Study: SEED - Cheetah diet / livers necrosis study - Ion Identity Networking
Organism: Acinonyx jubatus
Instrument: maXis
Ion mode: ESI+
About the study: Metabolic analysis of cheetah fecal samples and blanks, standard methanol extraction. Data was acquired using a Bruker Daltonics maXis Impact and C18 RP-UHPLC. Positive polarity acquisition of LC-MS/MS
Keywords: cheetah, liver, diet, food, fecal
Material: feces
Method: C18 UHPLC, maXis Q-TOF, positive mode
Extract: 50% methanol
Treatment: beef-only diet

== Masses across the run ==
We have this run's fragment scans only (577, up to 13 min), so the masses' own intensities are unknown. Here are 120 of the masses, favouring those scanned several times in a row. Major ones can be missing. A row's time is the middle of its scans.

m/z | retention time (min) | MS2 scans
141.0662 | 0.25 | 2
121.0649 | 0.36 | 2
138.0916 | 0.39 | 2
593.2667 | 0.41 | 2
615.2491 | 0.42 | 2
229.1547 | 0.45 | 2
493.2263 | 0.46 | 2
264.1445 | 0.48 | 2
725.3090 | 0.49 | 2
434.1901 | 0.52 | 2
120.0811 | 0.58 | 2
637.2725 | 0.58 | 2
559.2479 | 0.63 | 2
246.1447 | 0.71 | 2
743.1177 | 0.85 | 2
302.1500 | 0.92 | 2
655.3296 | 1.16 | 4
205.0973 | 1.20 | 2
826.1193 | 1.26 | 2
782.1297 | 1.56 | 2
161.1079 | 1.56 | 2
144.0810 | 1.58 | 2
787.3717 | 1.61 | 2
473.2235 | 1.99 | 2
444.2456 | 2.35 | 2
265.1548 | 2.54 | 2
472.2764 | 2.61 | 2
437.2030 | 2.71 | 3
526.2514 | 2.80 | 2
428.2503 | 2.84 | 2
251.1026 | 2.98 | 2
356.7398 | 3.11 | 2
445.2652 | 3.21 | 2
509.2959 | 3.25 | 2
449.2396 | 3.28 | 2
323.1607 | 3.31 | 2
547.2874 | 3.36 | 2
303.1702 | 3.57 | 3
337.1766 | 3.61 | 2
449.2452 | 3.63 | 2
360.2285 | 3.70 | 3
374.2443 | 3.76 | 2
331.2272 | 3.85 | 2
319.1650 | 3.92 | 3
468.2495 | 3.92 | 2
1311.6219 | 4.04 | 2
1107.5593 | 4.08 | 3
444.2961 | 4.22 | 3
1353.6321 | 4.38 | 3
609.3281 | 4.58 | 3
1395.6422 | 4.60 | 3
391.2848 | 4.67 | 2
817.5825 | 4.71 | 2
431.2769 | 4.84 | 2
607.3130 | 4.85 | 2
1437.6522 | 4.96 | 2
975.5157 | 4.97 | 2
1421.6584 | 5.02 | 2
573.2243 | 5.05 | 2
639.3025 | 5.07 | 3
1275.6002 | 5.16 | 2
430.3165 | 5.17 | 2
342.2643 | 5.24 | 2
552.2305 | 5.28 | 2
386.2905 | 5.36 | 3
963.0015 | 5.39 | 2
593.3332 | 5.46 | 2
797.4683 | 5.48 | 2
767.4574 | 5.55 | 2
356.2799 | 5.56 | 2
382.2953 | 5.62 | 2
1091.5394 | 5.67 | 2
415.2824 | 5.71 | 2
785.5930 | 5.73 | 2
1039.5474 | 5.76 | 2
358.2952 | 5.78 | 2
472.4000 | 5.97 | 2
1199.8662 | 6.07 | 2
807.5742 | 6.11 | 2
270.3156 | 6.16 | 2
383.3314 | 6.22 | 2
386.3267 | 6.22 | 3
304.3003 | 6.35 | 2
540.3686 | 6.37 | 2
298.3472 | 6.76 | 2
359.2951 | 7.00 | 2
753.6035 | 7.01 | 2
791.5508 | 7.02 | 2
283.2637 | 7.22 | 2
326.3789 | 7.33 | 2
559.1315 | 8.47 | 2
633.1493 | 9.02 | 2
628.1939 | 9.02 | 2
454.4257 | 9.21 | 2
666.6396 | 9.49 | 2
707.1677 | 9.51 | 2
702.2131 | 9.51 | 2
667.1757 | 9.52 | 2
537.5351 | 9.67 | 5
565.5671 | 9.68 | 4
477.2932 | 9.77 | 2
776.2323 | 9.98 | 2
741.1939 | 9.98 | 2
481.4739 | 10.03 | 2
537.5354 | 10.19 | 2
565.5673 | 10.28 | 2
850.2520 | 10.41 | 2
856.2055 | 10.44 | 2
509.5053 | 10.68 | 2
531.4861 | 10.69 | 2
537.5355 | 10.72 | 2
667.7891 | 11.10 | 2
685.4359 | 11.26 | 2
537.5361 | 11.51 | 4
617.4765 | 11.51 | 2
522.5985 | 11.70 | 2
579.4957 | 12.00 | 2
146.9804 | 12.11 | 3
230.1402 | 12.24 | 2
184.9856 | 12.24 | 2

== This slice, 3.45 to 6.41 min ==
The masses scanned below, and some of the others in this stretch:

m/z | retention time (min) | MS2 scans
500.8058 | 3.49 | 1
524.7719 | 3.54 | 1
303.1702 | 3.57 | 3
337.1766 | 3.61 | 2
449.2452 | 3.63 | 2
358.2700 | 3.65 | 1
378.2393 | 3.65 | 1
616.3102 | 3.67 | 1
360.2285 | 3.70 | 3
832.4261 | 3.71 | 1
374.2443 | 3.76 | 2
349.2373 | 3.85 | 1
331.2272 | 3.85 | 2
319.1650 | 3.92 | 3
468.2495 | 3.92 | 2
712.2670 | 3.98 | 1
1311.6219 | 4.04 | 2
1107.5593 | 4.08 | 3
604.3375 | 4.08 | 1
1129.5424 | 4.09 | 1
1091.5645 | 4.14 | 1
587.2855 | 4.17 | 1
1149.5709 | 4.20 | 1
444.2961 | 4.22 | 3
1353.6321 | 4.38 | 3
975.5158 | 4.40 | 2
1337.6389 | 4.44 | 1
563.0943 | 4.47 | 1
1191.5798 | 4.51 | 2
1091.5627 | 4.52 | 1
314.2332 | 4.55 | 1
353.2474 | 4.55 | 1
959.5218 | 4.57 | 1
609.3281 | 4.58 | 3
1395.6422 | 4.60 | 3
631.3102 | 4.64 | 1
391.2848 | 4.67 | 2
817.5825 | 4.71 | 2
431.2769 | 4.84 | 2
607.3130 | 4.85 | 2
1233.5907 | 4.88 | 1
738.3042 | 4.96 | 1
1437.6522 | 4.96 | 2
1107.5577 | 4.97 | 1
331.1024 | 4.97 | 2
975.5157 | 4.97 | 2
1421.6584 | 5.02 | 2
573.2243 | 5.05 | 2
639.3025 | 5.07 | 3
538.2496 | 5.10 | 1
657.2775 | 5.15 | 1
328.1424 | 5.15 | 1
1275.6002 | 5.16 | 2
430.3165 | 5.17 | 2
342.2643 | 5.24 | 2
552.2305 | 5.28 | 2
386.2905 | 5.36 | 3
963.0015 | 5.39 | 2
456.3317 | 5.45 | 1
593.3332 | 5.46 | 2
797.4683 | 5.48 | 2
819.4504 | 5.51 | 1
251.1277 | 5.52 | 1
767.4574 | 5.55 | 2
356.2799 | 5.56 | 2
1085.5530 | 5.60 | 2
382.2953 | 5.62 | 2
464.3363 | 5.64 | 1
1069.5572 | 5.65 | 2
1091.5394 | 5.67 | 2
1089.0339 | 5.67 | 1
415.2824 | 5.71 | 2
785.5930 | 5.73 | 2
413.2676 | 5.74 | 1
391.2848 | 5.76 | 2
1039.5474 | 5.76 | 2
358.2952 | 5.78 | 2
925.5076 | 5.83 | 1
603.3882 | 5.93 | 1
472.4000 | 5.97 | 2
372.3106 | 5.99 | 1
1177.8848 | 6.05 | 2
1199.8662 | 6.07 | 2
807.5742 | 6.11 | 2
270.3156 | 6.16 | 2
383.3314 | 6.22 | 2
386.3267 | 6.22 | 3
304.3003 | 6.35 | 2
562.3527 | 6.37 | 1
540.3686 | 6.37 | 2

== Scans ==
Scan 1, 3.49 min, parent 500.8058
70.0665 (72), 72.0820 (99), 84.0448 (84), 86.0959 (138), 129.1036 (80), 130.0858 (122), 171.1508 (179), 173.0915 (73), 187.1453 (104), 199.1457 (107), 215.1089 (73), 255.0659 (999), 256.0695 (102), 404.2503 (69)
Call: Small ions: 86.0959 C5H12N+, 84.0448 C4H6NO+. No formula scored well. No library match.

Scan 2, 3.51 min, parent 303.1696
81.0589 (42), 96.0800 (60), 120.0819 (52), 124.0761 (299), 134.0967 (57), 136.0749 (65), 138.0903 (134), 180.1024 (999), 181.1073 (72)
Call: Ion formula probably C17H23N2O3+. Possibly formed in the source. Confidence 0.81.
Assigned peaks:
  180.1024 = C10H14NO2+
  134.0967 = C9H12N+
  124.0761 = C7H10NO+
  120.0819 = C8H10N+
  96.0800 = C6H10N+

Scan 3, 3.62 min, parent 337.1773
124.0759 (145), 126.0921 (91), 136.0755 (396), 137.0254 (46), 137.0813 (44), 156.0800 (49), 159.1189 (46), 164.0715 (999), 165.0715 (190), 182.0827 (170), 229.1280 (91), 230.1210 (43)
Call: Ion formula probably C17H25N2O5+. Confidence 0.54.
Assigned peaks:
  164.0715 = C9H10NO2+
  136.0755 = C8H10NO+
  126.0921 = C7H12NO+
  124.0759 = C7H10NO+

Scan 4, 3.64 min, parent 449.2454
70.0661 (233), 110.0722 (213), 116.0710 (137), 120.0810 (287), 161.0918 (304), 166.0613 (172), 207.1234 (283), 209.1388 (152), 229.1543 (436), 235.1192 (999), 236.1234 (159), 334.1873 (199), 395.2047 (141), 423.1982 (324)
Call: Probably not a sample metabolite as such: magnesium adduct ion, MgC17H37N4O8+. Confidence 0.81.

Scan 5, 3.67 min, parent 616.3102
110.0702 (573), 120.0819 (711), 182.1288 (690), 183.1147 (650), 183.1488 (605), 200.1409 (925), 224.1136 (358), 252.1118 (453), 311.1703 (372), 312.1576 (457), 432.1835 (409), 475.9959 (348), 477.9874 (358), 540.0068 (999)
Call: No formula scored well. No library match.

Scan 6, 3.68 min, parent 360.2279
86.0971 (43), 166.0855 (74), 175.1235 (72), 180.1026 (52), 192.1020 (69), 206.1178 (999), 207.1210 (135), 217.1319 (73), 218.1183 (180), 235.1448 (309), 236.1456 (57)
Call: Ion formula probably C20H30N3O3+. This scan alone may not settle the call. Confidence 0.68.
Assigned peaks:
  235.1448 = C13H19N2O2+
  218.1183 = C13H16NO2+
  206.1178 = C12H16NO2+
  192.1020 = C11H14NO2+
  180.1026 = C10H14NO2+
  175.1235 = C11H15N2+
  86.0971 = C5H12N+

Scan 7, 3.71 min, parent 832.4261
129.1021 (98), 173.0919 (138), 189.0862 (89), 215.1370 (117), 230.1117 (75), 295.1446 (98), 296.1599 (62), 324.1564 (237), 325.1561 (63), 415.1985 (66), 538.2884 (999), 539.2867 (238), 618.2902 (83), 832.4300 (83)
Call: C43H58N7O10+; most likely C43H57N7O10 as [M+H]+. No structure assigned. Confidence 0.90.
Assigned peaks:
  832.4300 = C43H58N7O10+ precursor
  618.2902 = C28H40N7O9+
  538.2884 = C25H40N5O8+
  325.1561 = C19H21N2O3+
  295.1446 = C18H19N2O2+
  173.0919 = C7H13N2O3+
  129.1021 = C6H13N2O+
Ranked candidates for C43H57N7O10 [M+H]+:
  CC(C)C(NC(=O)C1CCCN1C(=O)C(CCC(=O)O)NC(=O)C1CCCN1C(=O)C1CCCN1C(=O)C(Cc1ccccc1)NC(=O)C(N)Cc1ccccc1)C(=O)O (in silico): 18%
  none of these: 82%

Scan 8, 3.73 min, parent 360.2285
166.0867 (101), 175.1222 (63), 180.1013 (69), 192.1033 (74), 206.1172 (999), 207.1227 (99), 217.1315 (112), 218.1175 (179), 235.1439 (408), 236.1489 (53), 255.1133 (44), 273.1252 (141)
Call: Ion formula probably C20H30N3O3+. Another ion of the same compound would help confirm this. Confidence 0.86.
Assigned peaks:
  235.1439 = C13H19N2O2+
  218.1175 = C13H16NO2+
  206.1172 = C12H16NO2+
  192.1033 = C11H14NO2+
  180.1013 = C10H14NO2+
  166.0867 = C9H12NO2+

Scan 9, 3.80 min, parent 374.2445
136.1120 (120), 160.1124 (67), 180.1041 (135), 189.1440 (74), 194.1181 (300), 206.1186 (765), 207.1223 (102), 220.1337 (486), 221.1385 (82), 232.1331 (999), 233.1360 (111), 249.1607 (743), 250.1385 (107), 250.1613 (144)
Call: C21H32N3O3+; most likely C21H31N3O3 as [M+H]+. No structure assigned. Confidence 0.84.
Assigned peaks:
  249.1607 = C14H21N2O2+
  232.1331 = C14H18NO2+
  220.1337 = C13H18NO2+
  206.1186 = C12H16NO2+
  194.1181 = C11H16NO2+
  160.1124 = C11H14N+
  136.1120 = C9H14N+

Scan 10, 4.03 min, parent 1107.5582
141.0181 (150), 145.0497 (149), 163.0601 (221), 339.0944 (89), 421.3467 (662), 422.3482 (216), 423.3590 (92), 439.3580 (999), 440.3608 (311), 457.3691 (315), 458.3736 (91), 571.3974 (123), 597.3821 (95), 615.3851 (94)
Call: [M+H]+ of C53H86O24; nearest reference CC1(C)CC2C3=CCC4C5(C)CCC(OC6OC(C(=O)O)C(O)C(O)C6OC6OC(CO)C(O)C(O)C6O)C(C)(CO)C5CCC4(C)C3(C)CCC2(C)C(OC2OCC(O)C(OC3OC(CO)C(O)C(O)C3O)C2O)C1O, or a close isomer.
Assigned peaks:
  457.3691 = C30H49O3+
  439.3580 = C30H47O2+
  421.3467 = C30H45O+
  339.0944 = C12H19O11+
  163.0601 = C6H11O5+
  145.0497 = C6H9O4+
  141.0181 = C6H5O4+

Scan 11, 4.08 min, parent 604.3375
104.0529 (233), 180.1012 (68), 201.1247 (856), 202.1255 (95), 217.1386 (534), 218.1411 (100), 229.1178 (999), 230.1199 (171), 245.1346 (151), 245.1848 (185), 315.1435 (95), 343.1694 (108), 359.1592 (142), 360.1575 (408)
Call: C27H50N5O8S+; most likely C27H49N5O8S as [M+H]+. No structure assigned. Confidence 0.96. Class: Carboxylic acids and derivatives.
Assigned peaks:
  359.1592 = C11H27N4O7S+
  343.1694 = C16H27N2O4S+
  315.1435 = C15H23O7+
  229.1178 = C10H17N2O4+
  201.1247 = C9H17N2O3+
  104.0529 = C4H10NS+

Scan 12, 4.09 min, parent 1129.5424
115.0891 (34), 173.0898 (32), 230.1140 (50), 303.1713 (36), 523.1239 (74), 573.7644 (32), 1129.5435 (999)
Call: Elutes with scan 10, and together they fit one molecule, C53H86O24, as [M+H]+ there and [M+Na]+ here. So this ion is probably C53H86NaO24+.

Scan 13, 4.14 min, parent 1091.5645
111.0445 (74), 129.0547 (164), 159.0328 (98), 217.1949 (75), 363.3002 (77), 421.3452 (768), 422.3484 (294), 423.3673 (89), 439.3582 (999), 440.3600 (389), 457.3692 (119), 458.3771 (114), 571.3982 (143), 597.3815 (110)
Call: C53H87O23+; most likely C53H86O23 as [M+H]+. No structure assigned.

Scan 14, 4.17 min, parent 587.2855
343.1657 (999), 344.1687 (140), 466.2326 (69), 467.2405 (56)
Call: C33H39N4O6+; most likely C33H38N4O6 as [M+H]+. No structure assigned. Confidence 0.98.
Assigned peaks:
  466.2326 = C26H32N3O5+
  343.1657 = C19H23N2O4+
Ranked candidates for C33H38N4O6 [M+H]+:
  C=CC1=C(C)C(Cc2[nH]c(C=C3N=C(CC4NC(=O)C(C)=C4C=C)C(C)=C3CCC(=O)O)c(CCC(=O)O)c2C)NC1=O (in silico): 13%
  none of these: 87%

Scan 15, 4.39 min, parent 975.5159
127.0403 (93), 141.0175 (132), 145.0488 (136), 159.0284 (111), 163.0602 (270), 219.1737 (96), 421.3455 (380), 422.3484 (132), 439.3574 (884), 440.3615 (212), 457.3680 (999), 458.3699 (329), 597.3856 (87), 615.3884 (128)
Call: C48H79O20+; most likely C48H78O20 as [M+H]+. No structure assigned. Confidence 0.94.
Assigned peaks:
  615.3884 = C36H55O8+
  597.3856 = C29H57O12+
  457.3680 = C30H49O3+
  439.3574 = C30H47O2+
  421.3455 = C30H45O+
  163.0602 = C6H11O5+
  159.0284 = C6H7O5+
  145.0488 = C6H9O4+

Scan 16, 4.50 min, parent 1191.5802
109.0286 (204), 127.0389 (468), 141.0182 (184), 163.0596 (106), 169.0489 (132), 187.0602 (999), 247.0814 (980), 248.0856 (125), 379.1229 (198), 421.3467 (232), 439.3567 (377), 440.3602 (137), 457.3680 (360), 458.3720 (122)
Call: C57H91O26+; most likely C57H90O26 as [M+H]+. No structure assigned. Confidence 0.93. Class: Organooxygen compounds.
Assigned peaks:
  457.3680 = C30H49O3+
  439.3567 = C30H47O2+
  421.3467 = C30H45O+
  379.1229 = C15H23O11+
  247.0814 = C10H15O7+
  187.0602 = C8H11O5+
  169.0489 = C8H9O4+
  163.0596 = C6H11O5+
  141.0182 = C6H5O4+
  127.0389 = C6H7O3+
  109.0286 = C6H5O2+

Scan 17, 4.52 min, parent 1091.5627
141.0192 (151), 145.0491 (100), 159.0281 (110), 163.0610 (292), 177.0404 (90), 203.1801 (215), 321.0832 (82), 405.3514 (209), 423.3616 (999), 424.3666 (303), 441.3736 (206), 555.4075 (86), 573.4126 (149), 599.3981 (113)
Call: C53H87O23+; most likely C53H86O23 as [M+H]+. No structure assigned. Confidence 0.97.
Assigned peaks:
  441.3736 = C30H49O2+
  423.3616 = C30H47O+
  405.3514 = C30H45+
  321.0832 = C12H17O10+
  203.1801 = C15H23+
  177.0404 = C6H9O6+
  163.0610 = C6H11O5+
  145.0491 = C6H9O4+
  141.0192 = C6H5O4+
Ranked candidates for C53H86O23 [M+H]+:
  CC1(C)CC(OC2OCC(O)C(O)C2O)C2(C)CCC3(C)C(=CCC4C5(C)CCC(OC6OC(C(=O)O)C(O)C(O)C6OC6OC(CO)C(O)C(O)C6OC6OC(CO)C(O)C(O)C6O)C(C)(CO)C5CCC43C)C2C1 (in silico): 9%
  CC1(C)CC2C3=CCC4C5(C)CCC(OC6OC(C(=O)O)C(O)C(O)C6OC6OC(CO)C(O)C(O)C6OC6OC(CO)C(O)C(O)C6O)C(C)(CO)C5CCC4(C)C3(C)CCC2(C)CC1OC1OCC(O)C(O)C1O: 8%
  none of these: 83%

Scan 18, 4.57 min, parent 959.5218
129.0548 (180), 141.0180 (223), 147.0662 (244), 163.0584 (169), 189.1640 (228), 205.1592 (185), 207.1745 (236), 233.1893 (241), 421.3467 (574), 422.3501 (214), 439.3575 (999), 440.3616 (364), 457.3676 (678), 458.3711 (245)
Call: [M+H]+ of C48H78O19; a weak lead is CC1OC(OC2C(OC3C(OC4CCC5(C)C(CCC6(C)C5CC=C5C7CC(C)(CO)CC(O)C7(C)CCC56C)C4(C)CO)OC(C(=O)O)C(O)C3O)OC(CO)C(O)C2O)C(O)C(O)C1O or something close to it. Confidence 0.53.
Assigned peaks:
  457.3676 = C30H49O3+
  439.3575 = C30H47O2+
  421.3467 = C30H45O+
  207.1745 = C14H23O+
  205.1592 = C14H21O+
  189.1640 = C14H21+
  147.0662 = C6H11O4+
  141.0180 = C6H5O4+
  129.0548 = C6H9O3+
Ranked candidates for C48H78O19 [M+H]+:
  CC1OC(OC2C(OC3C(OC4CCC5(C)C(CCC6(C)C5CC=C5C7CC(C)(CO)CC(O)C7(C)CCC56C)C4(C)CO)OC(C(=O)O)C(O)C3O)OC(CO)C(O)C2O)C(O)C(O)C1O: 26%
  soyasaponin A3, CC1OC(OC2C(OC3C(OC4CCC5(C)C(CCC6(C)C5CC=C5C7CC(C)(C)C(O)C(O)C7(C)CCC56C)C4(C)CO)OC(C(=O)O)C(O)C3O)OC(CO)C(O)C2O)C(O)C(O)C1O: 11%
  CC1OC(OC2C(OC3C(OC4CCC5(C)C(CCC6(C)C5CC=C5C7CC(C)(CO)C(C)C(O)C7(C)CCC56C)C4CO)OC(C(=O)O)C(O)C3O)OC(CO)C(O)C2O)C(O)C(O)C1O: 5%
  none of these: 58%

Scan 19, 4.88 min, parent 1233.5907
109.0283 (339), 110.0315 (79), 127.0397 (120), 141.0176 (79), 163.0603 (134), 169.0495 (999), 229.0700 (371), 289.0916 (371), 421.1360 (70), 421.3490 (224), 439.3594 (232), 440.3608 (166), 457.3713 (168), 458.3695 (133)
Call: The ion is C59H93O27+. Confidence 0.97.
Assigned peaks:
  439.3594 = C30H47O2+
  421.3490 = C30H45O+
  421.1360 = C17H25O12+
  289.0916 = C12H17O8+
  169.0495 = C8H9O4+
  163.0603 = C6H11O5+
  141.0176 = C6H5O4+
  127.0397 = C6H7O3+
  109.0283 = C6H5O2+

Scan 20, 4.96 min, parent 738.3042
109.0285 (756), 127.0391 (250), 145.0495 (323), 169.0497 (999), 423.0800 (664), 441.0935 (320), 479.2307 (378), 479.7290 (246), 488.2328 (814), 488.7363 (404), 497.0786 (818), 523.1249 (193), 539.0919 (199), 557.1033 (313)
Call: Small ions: 127.0391 C6H7O3+, 109.0285 C6H5O2+. No formula scored well. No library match.

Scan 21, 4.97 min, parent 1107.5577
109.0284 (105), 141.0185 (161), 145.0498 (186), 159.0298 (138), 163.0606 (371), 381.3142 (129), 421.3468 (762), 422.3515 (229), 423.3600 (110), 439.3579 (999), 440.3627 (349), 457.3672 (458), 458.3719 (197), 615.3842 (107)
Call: C53H86O24, [M+H]+: CC1(C)CC2C3=CCC4C5(C)CCC(OC6OC(C(=O)O)C(O)C(O)C6OC6OC(CO)C(O)C(O)C6O)C(C)(CO)C5CCC4(C)C3(C)CCC2(C)C(OC2OCC(O)C(OC3OC(CO)C(O)C(O)C3O)C2O)C1O or an isomer (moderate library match).
Assigned peaks:
  457.3672 = C30H49O3+
  439.3579 = C30H47O2+
  421.3468 = C30H45O+
  381.3142 = C27H41O+
  163.0606 = C6H11O5+
  159.0298 = C6H7O5+
  145.0498 = C6H9O4+
  141.0185 = C6H5O4+

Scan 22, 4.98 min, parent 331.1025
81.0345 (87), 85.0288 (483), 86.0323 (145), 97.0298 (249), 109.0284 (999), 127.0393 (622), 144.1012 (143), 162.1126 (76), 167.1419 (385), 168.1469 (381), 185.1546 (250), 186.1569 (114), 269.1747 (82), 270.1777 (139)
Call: The ion is C14H19O9+. Confidence 0.98. Class: Carboxylic acids and derivatives. This scan alone may not settle the call.
Assigned peaks:
  127.0393 = C6H7O3+
  109.0284 = C6H5O2+
  85.0288 = C4H5O2+
  81.0345 = C5H5O+
Ranked candidates for C14H20O10 [M+H-H2O]+:
  CC(=O)OCC1OC(O)C(OC(C)=O)C(OC(C)=O)C1OC(C)=O: 16%
  none of these: 84%

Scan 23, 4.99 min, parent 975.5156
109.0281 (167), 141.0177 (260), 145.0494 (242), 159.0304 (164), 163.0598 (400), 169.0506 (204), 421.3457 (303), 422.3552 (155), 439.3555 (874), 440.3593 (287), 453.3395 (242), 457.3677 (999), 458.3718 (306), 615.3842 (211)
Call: C48H79O20+; most likely C48H78O20 as [M+H]+. No structure assigned. Confidence 0.94.
Assigned peaks:
  457.3677 = C30H49O3+
  422.3552 = C30H46O+•
  421.3457 = C30H45O+
  169.0506 = C8H9O4+
  163.0598 = C6H11O5+
  145.0494 = C6H9O4+
  141.0177 = C6H5O4+
  109.0281 = C6H5O2+

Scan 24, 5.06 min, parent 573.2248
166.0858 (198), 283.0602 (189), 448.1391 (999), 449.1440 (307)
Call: No formula scored well. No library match.

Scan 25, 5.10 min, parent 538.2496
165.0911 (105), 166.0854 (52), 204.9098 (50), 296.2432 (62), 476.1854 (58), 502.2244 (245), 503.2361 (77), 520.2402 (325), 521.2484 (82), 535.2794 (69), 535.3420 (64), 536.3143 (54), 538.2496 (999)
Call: C26H30F2N9O2+ fits the precursor's mass; [M+H]+ of C26H29F2N9O2. Structure not assigned.
Assigned peaks:
  538.2496 = C26H30F2N9O2+ precursor
  521.2484 = C26H29F2N9O+•
  520.2402 = C26H28F2N9O+ (loss of H2O)
  503.2361 = C26H27F2N9+•
  502.2244 = C26H27FN8O2+•
  165.0911 = C10H13O2+

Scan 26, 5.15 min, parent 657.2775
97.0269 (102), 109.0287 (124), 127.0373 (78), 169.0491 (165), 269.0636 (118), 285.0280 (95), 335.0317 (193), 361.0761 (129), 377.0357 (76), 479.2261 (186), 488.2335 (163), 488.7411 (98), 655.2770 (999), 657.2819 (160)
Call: Small ions: 109.0287 C6H5O2+. No formula scored well. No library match.

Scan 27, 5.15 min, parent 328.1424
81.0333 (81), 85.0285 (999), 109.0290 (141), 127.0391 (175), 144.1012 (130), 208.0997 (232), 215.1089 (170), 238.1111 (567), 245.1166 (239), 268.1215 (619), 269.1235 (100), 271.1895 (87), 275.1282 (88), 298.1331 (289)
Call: Losses from the precursor: CH2O to 298.1331, C2H4O2 to 268.1215. Small ions: 127.0391 C6H7O3+, 109.0290 C6H5O2+, 85.0285 C4H5O2+. No formula scored well. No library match.

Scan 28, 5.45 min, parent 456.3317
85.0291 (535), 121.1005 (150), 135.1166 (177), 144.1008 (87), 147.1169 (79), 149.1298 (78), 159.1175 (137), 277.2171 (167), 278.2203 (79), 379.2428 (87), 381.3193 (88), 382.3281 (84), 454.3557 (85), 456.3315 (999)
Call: CAR 18:2;O2, C25H45NO6, [M+H]+; acylcarnitine by its class-specific fragments.
Assigned peaks:
  456.3315 = C25H46NO6+ precursor
  277.2171 = C18H29O2+
  159.1175 = C12H15+
  147.1169 = C11H15+
  135.1166 = C10H15+
  121.1005 = C9H13+
  85.0291 = C4H5O2+

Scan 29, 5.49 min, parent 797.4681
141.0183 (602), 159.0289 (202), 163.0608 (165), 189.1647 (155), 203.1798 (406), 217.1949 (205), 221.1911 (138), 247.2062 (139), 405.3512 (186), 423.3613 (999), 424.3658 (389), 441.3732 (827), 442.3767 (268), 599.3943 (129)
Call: [M+H]+ of C42H68O14; a weak lead is Soyasaponin III, CC1(C)CC(O)C2(C)CCC3(C)C(=CCC4C5(C)CCC(OC6OC(C(=O)O)C(O)C(O)C6OC6OC(CO)C(O)C(O)C6O)C(C)(CO)C5CCC43C)C2C1 or something close to it. Confidence 0.69.
Assigned peaks:
  599.3943 = C36H55O7+
  441.3732 = C30H49O2+
  423.3613 = C30H47O+
  405.3512 = C30H45+
  247.2062 = C17H27O+
  221.1911 = C15H25O+
  217.1949 = C16H25+
  203.1798 = C15H23+
  189.1647 = C14H21+
  163.0608 = C6H11O5+
  159.0289 = C6H7O5+
  141.0183 = C6H5O4+

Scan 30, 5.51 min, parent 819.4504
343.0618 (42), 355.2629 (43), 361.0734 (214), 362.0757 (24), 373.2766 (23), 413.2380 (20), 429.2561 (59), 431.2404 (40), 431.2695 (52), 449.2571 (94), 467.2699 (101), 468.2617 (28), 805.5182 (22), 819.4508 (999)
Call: Appears at about the same time as scan 29, and the two masses fit one molecule, C42H68O14, as [M+H]+ there and [M+Na]+ here. That would make the ion C42H68NaO14+.
Assigned peaks:
  819.4508 = C42H68NaO14+ precursor
  431.2404 = C23H36NaO6+
  413.2380 = C18H37O10+
  361.0734 = C12H18NaO11+
  343.0618 = C21H11O5+
Ranked candidates for C42H68O14 [M+Na]+:
  Soyasaponin III, CC1(C)CC(O)C2(C)CCC3(C)C(=CCC4C5(C)CCC(OC6OC(C(=O)O)C(O)C(O)C6OC6OC(CO)C(O)C(O)C6O)C(C)(CO)C5CCC43C)C2C1: 44%
  CC1(C)CC2C3=CCC4C5(C)CCC(OC6OC(C(=O)O)C(O)C(O)C6OC6OC(CO)C(O)C(O)C6O)C(C)(CO)C5CCC4(C)C3(C)CCC2(C)CC1O: 9%
  CC1(C)CCC2(C(=O)O)CCC3(C)C(CCC4C5(C)CCCC(C)(OC6OC(C(=O)O)C(O)C(O)C6OC6OC(CO)C(O)C(O)C6O)C5CCC43C)C2(C)C1: 7%
  CC1(C)CCC2(CO)C(O)CC3(C)C(=CCC4C5(C)CCC(OC6OC(C(=O)O)C(O)C(O)C6OC6OC(CO)C(O)C(O)C6O)C(C)(C)C5CCC43C)C2C1: 4%
  none of these: 36%

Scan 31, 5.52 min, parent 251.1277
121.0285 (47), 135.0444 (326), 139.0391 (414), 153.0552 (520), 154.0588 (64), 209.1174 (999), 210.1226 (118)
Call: C14H19O4+; most likely C14H18O4 as [M+H]+. No structure assigned. Confidence 0.79.
Assigned peaks:
  209.1174 = C12H17O3+ (loss of C2H2O)
  153.0552 = C8H9O3+ (loss of C6H10O)
  139.0391 = C7H7O3+
  135.0444 = C8H7O2+
  121.0285 = C7H5O2+

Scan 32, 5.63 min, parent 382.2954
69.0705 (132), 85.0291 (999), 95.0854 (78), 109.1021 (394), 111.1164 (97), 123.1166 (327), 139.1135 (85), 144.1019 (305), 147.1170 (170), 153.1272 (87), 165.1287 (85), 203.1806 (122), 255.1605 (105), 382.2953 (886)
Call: The ion is C22H40NO4+. Confidence 1.00.
Assigned peaks:
  382.2953 = C22H40NO4+ precursor
  255.1605 = C14H23O4+
  203.1806 = C15H23+
  153.1272 = C10H17O+
  147.1170 = C11H15+
  144.1019 = C7H14NO2+
  123.1166 = C9H15+
  111.1164 = C8H15+
  109.1021 = C8H13+
  95.0854 = C7H11+
  85.0291 = C4H5O2+
  69.0705 = C5H9+

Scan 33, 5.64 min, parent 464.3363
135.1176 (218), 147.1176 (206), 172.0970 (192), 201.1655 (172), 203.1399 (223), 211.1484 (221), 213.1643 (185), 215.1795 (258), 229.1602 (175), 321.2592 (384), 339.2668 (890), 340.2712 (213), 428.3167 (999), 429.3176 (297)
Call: [M+H]+ of C27H45NO5: Ala-DCA, CC(NC(=O)CCC(C)C1CCC2C3CCC4CC(O)CCC4(C)C3CC(O)C12C)C(=O)O, or an isomer much like it. Confidence 0.95.
Assigned peaks:
  428.3167 = C27H42NO3+ (loss of 2 H2O)
  321.2592 = C24H33+
  229.1602 = C16H21O+
  215.1795 = C16H23+
  213.1643 = C16H21+
  211.1484 = C16H19+
  172.0970 = C8H14NO3+
  147.1176 = C11H15+
  135.1176 = C10H15+
Ranked candidates for C27H45NO5 [M+H]+:
  Ala-DCA, CC(NC(=O)CCC(C)C1CCC2C3CCC4CC(O)CCC4(C)C3CC(O)C12C)C(=O)O: 16%
  CC(CCC(=O)N(C)CC(=O)O)C1CCC2C3C(O)CC4CCCCC4(C)C3CC(O)C12C: 4%
  CC(CCC(=O)N(C)CC(=O)O)C1CCC2C3CCC4CC(O)CCC4(C)C3CC(O)C12C: 3%
  none of these: 77%

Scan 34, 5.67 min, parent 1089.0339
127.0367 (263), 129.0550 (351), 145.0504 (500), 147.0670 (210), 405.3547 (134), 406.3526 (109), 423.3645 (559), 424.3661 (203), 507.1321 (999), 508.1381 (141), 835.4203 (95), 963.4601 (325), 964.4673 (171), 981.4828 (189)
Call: Small ions: 147.0670 C7H7N4+, 129.0550 C6H9O3+. No formula scored well. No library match.

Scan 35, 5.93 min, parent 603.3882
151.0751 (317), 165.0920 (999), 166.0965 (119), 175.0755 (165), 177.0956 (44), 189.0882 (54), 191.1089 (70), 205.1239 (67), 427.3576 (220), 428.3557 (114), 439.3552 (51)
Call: Losses from the precursor: C6H8O6 to 427.3576. Small ions: 165.0920 C10H13O2+. No formula scored well. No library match.

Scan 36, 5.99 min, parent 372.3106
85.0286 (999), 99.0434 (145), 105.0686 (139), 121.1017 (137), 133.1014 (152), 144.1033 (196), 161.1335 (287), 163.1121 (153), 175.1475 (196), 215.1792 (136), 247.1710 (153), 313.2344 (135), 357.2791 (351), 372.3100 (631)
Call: Ion formula probably C21H42NO4+. Confidence 0.80.
Assigned peaks:
  372.3100 = C21H42NO4+ precursor
  175.1475 = C13H19+
  163.1121 = C11H15O+
  161.1335 = C12H17+
  133.1014 = C10H13+
  121.1017 = C9H13+
  99.0434 = C5H7O2+
  85.0286 = C4H5O2+

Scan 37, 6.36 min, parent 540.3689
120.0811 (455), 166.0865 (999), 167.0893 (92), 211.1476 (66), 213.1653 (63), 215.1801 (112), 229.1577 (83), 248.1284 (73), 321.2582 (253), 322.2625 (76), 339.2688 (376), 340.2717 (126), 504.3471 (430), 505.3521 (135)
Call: Putatively Phe-DCA (C33H49NO5, [M+H]+): CC(CCC(=O)NC(Cc1ccccc1)C(=O)O)C1CCC2C3CCC4CC(O)CCC4(C)C3CC(O)C12C The isomer Phenylalanine conjugated chenodeoxycholic acid (CC(CCC(=O)NC(Cc1ccccc1)C(=O)O)C1CCC2C3C(O)CC4CC(O)CCC4(C)C3CCC12C) fits about as well.
Assigned peaks:
  504.3471 = C33H46NO3+ (loss of 2 H2O)
  339.2688 = C24H35O+
  321.2582 = C24H33+
  248.1284 = C14H18NO3+
  215.1801 = C16H23+
  211.1476 = C16H19+
  166.0865 = C9H12NO2+
  120.0811 = C8H10N+

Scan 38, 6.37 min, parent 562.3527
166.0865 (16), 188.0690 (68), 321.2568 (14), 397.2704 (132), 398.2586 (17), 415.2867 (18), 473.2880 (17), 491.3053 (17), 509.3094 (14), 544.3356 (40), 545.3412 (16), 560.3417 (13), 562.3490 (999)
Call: Appears at about the same time as scan 37, and the two masses fit one molecule, C33H49NO5, as [M+H]+ there and [M+Na]+ here. [M+Na]+ of C33H49NO5: Phe-DCA, CC(CCC(=O)NC(Cc1ccccc1)C(=O)O)C1CCC2C3CCC4CC(O)CCC4(C)C3CC(O)C12C, or an isomer much like it. Confidence 0.93.
Assigned peaks:
  415.2867 = C26H39O4+
  398.2586 = C27H35NaO+•
  397.2704 = C24H38NaO3+
  188.0690 = C9H11NNaO2+
  166.0865 = C9H12NO2+
Ranked candidates for C33H49NO5 [M+Na]+:
  Phe-DCA, CC(CCC(=O)NC(Cc1ccccc1)C(=O)O)C1CCC2C3CCC4CC(O)CCC4(C)C3CC(O)C12C: 46%
  Phenylalanine conjugated chenodeoxycholic acid, CC(CCC(=O)NC(Cc1ccccc1)C(=O)O)C1CCC2C3C(O)CC4CC(O)CCC4(C)C3CCC12C: 6%
  CC(CCC(=O)NC(Cc1ccccc1)C(=O)O)C1CCC2C3C(O)CC4CCCCC4(C)C3CC(O)C12C (in silico): 4%
  none of these: 44%

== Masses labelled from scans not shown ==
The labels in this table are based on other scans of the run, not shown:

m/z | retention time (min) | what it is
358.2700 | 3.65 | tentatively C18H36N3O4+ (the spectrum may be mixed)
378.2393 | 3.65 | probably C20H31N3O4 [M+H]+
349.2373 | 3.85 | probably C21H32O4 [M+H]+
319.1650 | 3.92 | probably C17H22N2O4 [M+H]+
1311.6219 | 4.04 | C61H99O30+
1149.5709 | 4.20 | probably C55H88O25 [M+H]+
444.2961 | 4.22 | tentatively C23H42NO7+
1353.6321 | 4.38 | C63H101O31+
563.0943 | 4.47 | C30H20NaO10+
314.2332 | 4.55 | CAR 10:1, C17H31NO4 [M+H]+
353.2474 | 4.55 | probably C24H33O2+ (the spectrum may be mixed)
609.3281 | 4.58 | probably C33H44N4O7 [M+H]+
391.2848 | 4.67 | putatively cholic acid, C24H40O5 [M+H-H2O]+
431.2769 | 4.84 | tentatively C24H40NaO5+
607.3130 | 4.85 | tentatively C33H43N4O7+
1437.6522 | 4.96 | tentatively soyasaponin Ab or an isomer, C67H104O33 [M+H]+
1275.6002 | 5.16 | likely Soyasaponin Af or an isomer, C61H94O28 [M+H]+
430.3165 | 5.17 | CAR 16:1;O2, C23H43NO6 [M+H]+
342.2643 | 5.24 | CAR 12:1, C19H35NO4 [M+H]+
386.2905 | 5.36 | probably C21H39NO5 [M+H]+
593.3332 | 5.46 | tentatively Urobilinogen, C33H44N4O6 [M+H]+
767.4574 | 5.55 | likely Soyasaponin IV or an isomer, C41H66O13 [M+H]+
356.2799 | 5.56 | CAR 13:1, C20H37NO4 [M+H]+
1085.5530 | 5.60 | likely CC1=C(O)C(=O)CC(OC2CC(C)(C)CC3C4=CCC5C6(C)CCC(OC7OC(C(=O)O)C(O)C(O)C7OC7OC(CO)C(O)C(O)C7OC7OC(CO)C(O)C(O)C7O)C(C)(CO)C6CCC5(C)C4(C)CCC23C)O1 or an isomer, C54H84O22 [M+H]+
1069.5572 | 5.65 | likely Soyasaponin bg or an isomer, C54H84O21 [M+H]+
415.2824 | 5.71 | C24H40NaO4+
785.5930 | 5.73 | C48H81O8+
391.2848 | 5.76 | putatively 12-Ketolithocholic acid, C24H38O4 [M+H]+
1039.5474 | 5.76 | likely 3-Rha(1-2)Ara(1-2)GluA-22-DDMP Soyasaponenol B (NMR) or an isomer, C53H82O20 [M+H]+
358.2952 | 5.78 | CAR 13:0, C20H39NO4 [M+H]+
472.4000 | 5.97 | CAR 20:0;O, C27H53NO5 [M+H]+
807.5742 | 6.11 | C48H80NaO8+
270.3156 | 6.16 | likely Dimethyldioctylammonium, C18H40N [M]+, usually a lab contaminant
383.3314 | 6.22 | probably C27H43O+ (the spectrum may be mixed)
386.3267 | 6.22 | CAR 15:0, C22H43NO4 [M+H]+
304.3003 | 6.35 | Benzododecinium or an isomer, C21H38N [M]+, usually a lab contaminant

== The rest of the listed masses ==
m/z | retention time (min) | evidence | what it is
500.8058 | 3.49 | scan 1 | unlabelled
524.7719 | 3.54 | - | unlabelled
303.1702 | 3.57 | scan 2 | tentatively C17H23N2O3+
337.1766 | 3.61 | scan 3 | tentatively C17H25N2O5+
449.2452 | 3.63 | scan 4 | probably a magnesium adduct ion
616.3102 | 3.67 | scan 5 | unlabelled
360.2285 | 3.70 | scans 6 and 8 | tentatively C20H30N3O3+
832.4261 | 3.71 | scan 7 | probably C43H57N7O10 [M+H]+
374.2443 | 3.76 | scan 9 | probably C21H31N3O3 [M+H]+
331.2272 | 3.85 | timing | probably [M+H-H2O]+ of the molecule that gives 349.2373 (C21H32O4)
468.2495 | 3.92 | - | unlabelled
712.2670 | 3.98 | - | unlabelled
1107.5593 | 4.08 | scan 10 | tentatively CC1(C)CC2C3=CCC4C5(C)CCC(OC6OC(C(=O)O)C(O)C(O)C6OC6OC(CO)C(O)C(O)C6O)C(C)(CO)C5CCC4(C)C3(C)CCC2(C)C(OC2OCC(O)C(OC3OC(CO)C(O)C(O)C3O)C2O)C1O or an isomer, C53H86O24 [M+H]+
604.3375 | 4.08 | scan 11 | probably C27H49N5O8S [M+H]+
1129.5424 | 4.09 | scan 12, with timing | probably [M+Na]+ of the molecule that gives 1107.5593 (C53H86O24)
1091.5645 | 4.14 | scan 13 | probably C53H86O23 [M+H]+
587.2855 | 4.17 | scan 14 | probably C33H38N4O6 [M+H]+
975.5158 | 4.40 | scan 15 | probably C48H78O20 [M+H]+
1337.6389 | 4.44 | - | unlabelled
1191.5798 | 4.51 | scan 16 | probably C57H90O26 [M+H]+
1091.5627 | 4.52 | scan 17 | probably C53H86O23 [M+H]+
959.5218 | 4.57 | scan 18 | tentatively CC1OC(OC2C(OC3C(OC4CCC5(C)C(CCC6(C)C5CC=C5C7CC(C)(CO)CC(O)C7(C)CCC56C)C4(C)CO)OC(C(=O)O)C(O)C3O)OC(CO)C(O)C2O)C(O)C(O)C1O or an isomer, C48H78O19 [M+H]+
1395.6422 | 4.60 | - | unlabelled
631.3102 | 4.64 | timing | probably [M+Na]+ of the molecule that gives 609.3281 (C33H44N4O7)
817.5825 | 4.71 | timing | probably [2M+H]+ of the molecule that gives 391.2848 (putatively cholic acid)
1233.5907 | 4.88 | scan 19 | C59H93O27+
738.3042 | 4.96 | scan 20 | unlabelled
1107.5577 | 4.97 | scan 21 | tentatively CC1(C)CC2C3=CCC4C5(C)CCC(OC6OC(C(=O)O)C(O)C(O)C6OC6OC(CO)C(O)C(O)C6O)C(C)(CO)C5CCC4(C)C3(C)CCC2(C)C(OC2OCC(O)C(OC3OC(CO)C(O)C(O)C3O)C2O)C1O or an isomer, C53H86O24 [M+H]+
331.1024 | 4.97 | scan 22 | probably C14H19O9+
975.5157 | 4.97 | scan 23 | probably C48H78O20 [M+H]+
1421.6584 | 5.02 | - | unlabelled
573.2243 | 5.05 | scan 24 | unlabelled
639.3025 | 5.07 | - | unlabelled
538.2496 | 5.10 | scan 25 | probably C26H29F2N9O2 [M+H]+
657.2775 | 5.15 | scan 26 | unlabelled
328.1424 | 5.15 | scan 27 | unlabelled
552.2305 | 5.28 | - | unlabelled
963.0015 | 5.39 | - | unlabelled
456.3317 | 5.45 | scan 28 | CAR 18:2;O2, C25H45NO6 [M+H]+
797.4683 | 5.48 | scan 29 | tentatively Soyasaponin III or an isomer, C42H68O14 [M+H]+
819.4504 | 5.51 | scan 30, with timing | probably [M+Na]+ of the molecule that gives 797.4683 (tentatively Soyasaponin III or an isomer)
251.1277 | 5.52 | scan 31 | probably C14H18O4 [M+H]+
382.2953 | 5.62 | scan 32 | C22H40NO4+
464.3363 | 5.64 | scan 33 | Ala-DCA or an isomer, C27H45NO5 [M+H]+
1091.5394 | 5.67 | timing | probably [M+Na]+ of the molecule that gives 1069.5572 (likely Soyasaponin bg or an isomer)
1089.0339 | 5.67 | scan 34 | unlabelled
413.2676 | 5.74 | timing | probably [M+Na]+ of the molecule that gives 391.2848 (putatively 12-Ketolithocholic acid)
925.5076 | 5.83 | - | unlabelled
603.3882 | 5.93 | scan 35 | unlabelled
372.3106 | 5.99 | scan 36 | tentatively C21H42NO4+
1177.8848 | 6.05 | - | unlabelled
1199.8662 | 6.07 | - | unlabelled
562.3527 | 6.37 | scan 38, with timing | probably [M+Na]+ of the molecule that gives 540.3686 (putatively Phe-DCA or an isomer)
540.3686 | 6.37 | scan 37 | putatively Phe-DCA or an isomer, C33H49NO5 [M+H]+

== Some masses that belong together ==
- At 3.85 min, 2 masses probably come from one molecule, C21H32O4: 349.2373 [M+H]+ and 331.2272 [M+H-H2O]+.
- At 4.08 min, 2 masses probably come from one molecule, tentatively CC1(C)CC2C3=CCC4C5(C)CCC(OC6OC(C(=O)O)C(O)C(O)C6OC6OC(CO)C(O)C(O)C6O)C(C)(CO)C5CCC4(C)C3(C)CCC2(C)C(OC2OCC(O)C(OC3OC(CO)C(O)C(O)C3O)C2O)C1O or an isomer (C53H86O24): 1107.5593 [M+H]+ and 1129.5424 [M+Na]+.
- At 4.58 min, 2 masses probably come from one molecule, C33H44N4O7: 609.3281 [M+H]+ and 631.3102 [M+Na]+.
- At 4.67 min, 2 masses probably come from one molecule, putatively cholic acid (C24H40O5): 391.2848 [M+H-H2O]+ and 817.5825 [2M+H]+.
- At 5.48 min, 2 masses probably come from one molecule, tentatively Soyasaponin III or an isomer (C42H68O14): 797.4683 [M+H]+ and 819.4504 [M+Na]+.
- At 5.65 min, 2 masses probably come from one molecule, likely Soyasaponin bg or an isomer (C54H84O21): 1069.5572 [M+H]+ and 1091.5394 [M+Na]+.
- At 5.76 min, 2 masses probably come from one molecule, putatively 12-Ketolithocholic acid (C24H38O4): 391.2848 [M+H]+ and 413.2676 [M+Na]+.
- At 6.37 min, 2 masses probably come from one molecule, putatively Phe-DCA or an isomer (C33H49NO5): 540.3686 [M+H]+ and 562.3527 [M+Na]+.